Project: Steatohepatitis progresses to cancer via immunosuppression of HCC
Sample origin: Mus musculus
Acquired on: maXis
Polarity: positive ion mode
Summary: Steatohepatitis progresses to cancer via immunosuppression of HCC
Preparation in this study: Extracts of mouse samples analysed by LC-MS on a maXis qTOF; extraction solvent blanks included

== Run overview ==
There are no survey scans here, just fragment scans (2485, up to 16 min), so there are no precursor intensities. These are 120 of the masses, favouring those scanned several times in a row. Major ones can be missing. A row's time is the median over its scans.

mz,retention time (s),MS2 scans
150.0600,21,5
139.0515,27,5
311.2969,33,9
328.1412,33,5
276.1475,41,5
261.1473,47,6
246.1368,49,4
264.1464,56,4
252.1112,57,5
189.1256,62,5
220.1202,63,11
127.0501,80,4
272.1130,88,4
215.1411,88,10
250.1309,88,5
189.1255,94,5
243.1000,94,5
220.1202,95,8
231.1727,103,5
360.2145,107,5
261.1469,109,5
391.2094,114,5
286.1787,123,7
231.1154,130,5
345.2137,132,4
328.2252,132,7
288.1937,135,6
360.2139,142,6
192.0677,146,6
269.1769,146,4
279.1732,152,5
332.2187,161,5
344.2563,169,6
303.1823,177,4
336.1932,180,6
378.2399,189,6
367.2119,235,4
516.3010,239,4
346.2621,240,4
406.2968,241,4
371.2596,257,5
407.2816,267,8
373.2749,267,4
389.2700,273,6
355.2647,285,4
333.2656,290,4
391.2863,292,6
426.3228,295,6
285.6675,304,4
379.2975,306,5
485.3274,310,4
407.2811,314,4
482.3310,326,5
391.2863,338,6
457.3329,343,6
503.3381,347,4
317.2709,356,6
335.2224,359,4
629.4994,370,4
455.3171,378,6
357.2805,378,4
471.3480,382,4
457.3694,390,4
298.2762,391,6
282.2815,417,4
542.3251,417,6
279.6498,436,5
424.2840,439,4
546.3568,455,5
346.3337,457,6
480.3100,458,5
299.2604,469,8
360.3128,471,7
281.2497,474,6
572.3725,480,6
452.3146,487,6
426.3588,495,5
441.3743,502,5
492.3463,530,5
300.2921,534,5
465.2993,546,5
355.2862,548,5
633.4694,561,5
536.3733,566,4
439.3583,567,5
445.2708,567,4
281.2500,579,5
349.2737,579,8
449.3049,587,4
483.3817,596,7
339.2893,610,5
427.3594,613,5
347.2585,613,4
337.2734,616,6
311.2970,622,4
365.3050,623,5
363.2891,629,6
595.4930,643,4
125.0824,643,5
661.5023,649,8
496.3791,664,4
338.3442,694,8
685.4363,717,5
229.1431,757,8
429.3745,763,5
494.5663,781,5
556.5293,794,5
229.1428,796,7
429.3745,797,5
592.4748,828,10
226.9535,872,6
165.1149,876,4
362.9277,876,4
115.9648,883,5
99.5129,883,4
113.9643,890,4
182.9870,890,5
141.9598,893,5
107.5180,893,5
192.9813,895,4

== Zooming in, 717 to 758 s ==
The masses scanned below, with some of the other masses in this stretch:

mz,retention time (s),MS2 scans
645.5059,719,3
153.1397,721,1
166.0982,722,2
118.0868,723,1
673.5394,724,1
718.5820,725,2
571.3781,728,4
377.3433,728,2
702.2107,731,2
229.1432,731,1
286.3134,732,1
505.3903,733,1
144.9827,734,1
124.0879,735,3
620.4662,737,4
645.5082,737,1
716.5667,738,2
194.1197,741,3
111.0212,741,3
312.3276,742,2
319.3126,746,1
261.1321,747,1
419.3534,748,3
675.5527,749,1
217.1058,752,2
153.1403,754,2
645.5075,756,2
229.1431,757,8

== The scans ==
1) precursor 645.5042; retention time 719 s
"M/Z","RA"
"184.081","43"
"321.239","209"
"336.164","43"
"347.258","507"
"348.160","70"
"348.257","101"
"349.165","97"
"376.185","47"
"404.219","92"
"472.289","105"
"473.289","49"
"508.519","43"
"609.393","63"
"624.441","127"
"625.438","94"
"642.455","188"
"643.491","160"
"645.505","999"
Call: Ion formula probably C38H70NaO6+.

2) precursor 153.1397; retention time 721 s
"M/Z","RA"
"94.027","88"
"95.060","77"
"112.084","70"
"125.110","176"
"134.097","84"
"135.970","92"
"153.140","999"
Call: Ion formula probably C9H17N2+. A better scan would help confirm this.

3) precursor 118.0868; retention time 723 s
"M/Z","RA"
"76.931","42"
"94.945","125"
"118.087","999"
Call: Ion formula probably C5H12NO2+. A better scan would help confirm this.

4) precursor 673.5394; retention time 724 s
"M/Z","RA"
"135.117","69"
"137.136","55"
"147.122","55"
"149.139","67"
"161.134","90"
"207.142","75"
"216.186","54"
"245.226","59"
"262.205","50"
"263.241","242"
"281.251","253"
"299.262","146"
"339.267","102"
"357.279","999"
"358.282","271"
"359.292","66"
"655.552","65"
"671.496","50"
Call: Composition C42H73O6+; not identified further. A better scan would help confirm this.

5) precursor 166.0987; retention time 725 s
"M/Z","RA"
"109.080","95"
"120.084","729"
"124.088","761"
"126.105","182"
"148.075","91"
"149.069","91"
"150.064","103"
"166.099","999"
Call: Ion formula probably C8H12N3O+. A better scan would help confirm this.

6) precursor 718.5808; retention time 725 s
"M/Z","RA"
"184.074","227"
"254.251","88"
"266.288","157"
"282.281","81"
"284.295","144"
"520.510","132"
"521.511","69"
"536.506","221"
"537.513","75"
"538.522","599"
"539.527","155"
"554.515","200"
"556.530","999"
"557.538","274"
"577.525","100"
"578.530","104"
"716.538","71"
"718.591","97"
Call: C40H80NO9+; most likely C40H79NO9 as [M+H]+. No structure assigned. (p = 0.77).
Peak formulas, by exact mass: 718.591 = C40H80NO9+ precursor; 556.530 = C34H70NO4+; 554.515 = C34H68NO4+; 538.522 = C34H68NO3+; 536.506 = C34H66NO3+; 521.511 = C38H65+; 520.510 = C34H66NO2+; 284.295 = C18H38NO+; 282.281 = C18H36NO+

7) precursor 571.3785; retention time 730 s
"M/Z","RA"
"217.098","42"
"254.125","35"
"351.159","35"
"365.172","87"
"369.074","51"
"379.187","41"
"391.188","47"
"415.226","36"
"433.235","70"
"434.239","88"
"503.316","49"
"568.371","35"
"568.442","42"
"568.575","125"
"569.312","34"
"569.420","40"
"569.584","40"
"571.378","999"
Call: Ion formula probably C38H51O4+. A better scan would help confirm this.

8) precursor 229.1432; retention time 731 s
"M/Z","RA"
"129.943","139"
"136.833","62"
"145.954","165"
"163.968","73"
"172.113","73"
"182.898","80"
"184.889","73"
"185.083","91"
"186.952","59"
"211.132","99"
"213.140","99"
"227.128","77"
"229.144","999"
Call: Ion formula probably C12H21O4+. Possibly formed in the source.

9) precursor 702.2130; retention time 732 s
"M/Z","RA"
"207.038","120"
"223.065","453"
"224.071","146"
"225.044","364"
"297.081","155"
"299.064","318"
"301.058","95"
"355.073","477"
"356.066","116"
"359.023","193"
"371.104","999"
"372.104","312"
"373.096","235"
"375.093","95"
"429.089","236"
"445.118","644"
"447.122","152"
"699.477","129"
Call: Likely siloxane background ion. (p = 0.95)

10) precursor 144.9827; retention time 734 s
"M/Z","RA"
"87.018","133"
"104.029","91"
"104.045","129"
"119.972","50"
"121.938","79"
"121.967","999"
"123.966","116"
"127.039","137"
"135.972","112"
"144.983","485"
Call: Likely inorganic or metal-containing ion. (p = 0.65)

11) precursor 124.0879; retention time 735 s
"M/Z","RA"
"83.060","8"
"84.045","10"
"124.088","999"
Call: Ion formula probably C6H10N3+. A better scan would help confirm this.

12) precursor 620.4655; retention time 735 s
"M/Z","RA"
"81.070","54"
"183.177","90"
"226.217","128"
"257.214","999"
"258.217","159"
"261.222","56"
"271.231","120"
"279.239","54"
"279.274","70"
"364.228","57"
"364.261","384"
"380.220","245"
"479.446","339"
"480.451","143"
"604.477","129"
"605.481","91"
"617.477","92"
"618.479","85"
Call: A weak lead: PE O-28:1, C33H66NO7P, [M+H]+. (p = 0.53).
Peak formulas, by exact mass: 479.446 = C31H59O3+; 380.220 = C17H35NO6P+; 364.261 = C18H39NO4P+; 364.228 = C17H35NO5P+; 271.231 = C19H29N+•; 261.222 = C18H29O+; 257.214 = C18H27N+•; 226.217 = C14H28NO+; 81.070 = C6H9+

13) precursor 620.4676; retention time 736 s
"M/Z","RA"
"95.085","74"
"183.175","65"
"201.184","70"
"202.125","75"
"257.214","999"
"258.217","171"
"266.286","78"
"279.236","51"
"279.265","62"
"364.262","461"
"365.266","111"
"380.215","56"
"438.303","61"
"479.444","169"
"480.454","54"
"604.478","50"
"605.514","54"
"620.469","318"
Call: C33H67NO7P+; most likely C33H66NO7P as [M+H]+. No structure assigned. (p = 0.93). Class: Glycerophospholipids. A better scan would help confirm this.
Peak formulas, by exact mass: 620.469 = C33H67NO7P+ precursor; 364.262 = C18H39NO4P+; 266.286 = C18H36N+; 257.214 = C18H27N+•; 202.125 = C13H16NO+; 183.175 = C12H23O+; 95.085 = C7H11+

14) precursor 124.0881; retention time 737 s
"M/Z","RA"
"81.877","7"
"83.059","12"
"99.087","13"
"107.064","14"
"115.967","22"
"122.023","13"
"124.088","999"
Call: Ion formula probably C6H10N3+. A better scan would help confirm this.

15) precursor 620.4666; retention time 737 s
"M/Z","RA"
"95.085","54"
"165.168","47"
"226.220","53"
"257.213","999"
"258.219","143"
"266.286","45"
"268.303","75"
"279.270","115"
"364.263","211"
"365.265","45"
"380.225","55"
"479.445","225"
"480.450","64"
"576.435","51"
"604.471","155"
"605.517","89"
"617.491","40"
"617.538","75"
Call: A weak lead: PE O-28:1, C33H66NO7P, [M+H]+. (p = 0.52).
Peak formulas, by exact mass: 479.445 = C31H59O3+; 364.263 = C18H39NO4P+; 279.270 = C19H35O+; 266.286 = C18H36N+; 257.213 = C15H29O3+; 95.085 = C7H11+

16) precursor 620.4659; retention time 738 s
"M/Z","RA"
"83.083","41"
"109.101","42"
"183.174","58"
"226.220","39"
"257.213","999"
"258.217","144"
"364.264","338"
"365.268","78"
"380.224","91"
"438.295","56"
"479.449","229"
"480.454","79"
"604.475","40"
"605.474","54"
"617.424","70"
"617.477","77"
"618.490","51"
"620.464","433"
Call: C33H67NO7P+; most likely C33H66NO7P as [M+H]+. No structure assigned. (p = 0.93). Class: Glycerophospholipids. A better scan would help confirm this.
Peak formulas, by exact mass: 620.464 = C33H67NO7P+ precursor; 479.449 = C31H59O3+; 364.264 = C18H39NO4P+; 257.213 = C15H29O3+; 183.174 = C12H23O+; 109.101 = C8H13+

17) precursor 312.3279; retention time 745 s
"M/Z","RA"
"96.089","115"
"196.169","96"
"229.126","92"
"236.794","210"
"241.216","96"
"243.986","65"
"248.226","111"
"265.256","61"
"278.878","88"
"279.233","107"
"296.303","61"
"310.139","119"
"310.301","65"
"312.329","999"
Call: Ion formula probably C20H42NO+. A better scan would help confirm this.

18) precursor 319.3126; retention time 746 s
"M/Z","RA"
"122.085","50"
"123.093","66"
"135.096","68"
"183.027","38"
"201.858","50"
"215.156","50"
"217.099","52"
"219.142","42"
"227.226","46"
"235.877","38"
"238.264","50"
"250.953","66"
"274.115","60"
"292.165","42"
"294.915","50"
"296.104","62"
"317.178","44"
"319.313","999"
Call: Ion formula probably C21H39N2+. A better scan would help confirm this.

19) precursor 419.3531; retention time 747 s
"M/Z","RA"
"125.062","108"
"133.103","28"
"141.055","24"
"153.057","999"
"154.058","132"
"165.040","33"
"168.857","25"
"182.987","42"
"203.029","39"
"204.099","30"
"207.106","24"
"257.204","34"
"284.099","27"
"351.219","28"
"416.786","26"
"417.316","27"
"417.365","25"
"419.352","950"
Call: Ion formula probably C27H47O3+. A better scan would help confirm this. Much of the strong signal is not assigned to this ion.

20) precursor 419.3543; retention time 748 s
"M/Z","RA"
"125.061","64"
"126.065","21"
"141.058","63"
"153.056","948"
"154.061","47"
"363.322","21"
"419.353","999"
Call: Ion formula probably C27H47O3+. A better scan would help confirm this. (p = 0.80).
Peak formulas, by exact mass: 419.353 = C27H47O3+ precursor; 153.056 = C8H9O3+

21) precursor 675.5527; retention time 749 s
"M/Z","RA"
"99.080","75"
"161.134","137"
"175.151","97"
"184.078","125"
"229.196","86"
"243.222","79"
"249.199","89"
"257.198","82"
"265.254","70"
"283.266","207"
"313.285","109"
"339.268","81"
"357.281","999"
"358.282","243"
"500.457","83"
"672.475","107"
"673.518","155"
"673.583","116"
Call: Fragments with one fitting formula: 161.134 C12H17+. Formula: undetermined. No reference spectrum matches.

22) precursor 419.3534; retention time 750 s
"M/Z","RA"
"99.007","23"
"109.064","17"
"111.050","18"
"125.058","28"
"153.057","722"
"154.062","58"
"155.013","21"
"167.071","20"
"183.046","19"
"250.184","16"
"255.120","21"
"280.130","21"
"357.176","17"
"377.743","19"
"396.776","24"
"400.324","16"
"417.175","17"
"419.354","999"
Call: Ion formula probably C27H47O3+. A better scan would help confirm this.

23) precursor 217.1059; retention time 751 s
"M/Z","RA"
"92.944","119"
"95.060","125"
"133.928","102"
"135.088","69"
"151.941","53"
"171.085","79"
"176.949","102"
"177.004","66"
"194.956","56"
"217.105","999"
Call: Likely inorganic or metal-containing ion. A better scan would help confirm this. (p = 0.66)

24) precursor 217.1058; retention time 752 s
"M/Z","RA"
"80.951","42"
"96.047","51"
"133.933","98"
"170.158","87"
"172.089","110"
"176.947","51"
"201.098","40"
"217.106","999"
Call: Likely inorganic or metal-containing ion. A better scan would help confirm this. (p = 0.74)

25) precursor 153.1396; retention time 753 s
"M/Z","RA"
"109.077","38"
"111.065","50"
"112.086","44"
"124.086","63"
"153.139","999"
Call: Ion formula probably C9H17N2+. A better scan would help confirm this.

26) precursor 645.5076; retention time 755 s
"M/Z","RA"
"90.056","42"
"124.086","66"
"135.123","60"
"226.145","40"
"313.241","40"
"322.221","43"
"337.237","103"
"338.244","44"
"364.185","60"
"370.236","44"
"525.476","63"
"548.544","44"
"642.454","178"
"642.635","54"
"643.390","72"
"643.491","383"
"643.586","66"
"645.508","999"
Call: Ion formula probably C40H69O6+. A better scan would help confirm this.

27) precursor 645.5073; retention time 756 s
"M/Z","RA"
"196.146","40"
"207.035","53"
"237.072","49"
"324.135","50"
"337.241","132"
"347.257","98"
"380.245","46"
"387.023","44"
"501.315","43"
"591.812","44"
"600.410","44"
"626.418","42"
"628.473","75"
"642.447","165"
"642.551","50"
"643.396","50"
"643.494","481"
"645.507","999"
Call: Ion formula probably C40H69O6+. A better scan would help confirm this.

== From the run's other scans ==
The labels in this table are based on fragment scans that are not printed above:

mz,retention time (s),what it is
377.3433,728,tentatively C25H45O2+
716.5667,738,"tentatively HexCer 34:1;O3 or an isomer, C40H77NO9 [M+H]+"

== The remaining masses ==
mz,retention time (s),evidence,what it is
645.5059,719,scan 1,tentatively C38H70NaO6+
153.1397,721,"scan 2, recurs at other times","tentatively C9H17N2+ (perhaps background, or a peak's tail)"
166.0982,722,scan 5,tentatively C8H12N3O+
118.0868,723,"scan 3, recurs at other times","tentatively C5H12NO2+ (perhaps background, or a peak's tail)"
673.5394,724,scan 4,probably C42H73O6+
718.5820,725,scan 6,probably C40H79NO9 [M+H]+
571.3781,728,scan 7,tentatively C38H51O4+
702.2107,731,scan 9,probably a siloxane background ion
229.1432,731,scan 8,tentatively C12H21O4+
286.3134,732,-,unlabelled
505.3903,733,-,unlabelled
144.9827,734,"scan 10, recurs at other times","probably an inorganic or metal-containing ion (perhaps background, or a peak's tail)"
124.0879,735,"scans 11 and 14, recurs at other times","tentatively C6H10N3+ (perhaps background, or a peak's tail)"
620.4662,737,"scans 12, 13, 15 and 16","tentatively PE O-28:1, C33H66NO7P [M+H]+"
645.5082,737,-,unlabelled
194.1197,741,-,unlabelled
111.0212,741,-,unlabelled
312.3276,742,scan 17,tentatively C20H42NO+
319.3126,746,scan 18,tentatively C21H39N2+
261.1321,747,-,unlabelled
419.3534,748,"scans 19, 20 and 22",tentatively C27H47O3+ (the spectrum may be mixed)
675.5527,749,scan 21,unlabelled
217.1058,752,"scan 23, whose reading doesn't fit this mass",unlabelled
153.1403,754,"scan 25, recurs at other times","tentatively C9H17N2+ (perhaps background, or a peak's tail)"
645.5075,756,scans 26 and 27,tentatively C40H69O6+
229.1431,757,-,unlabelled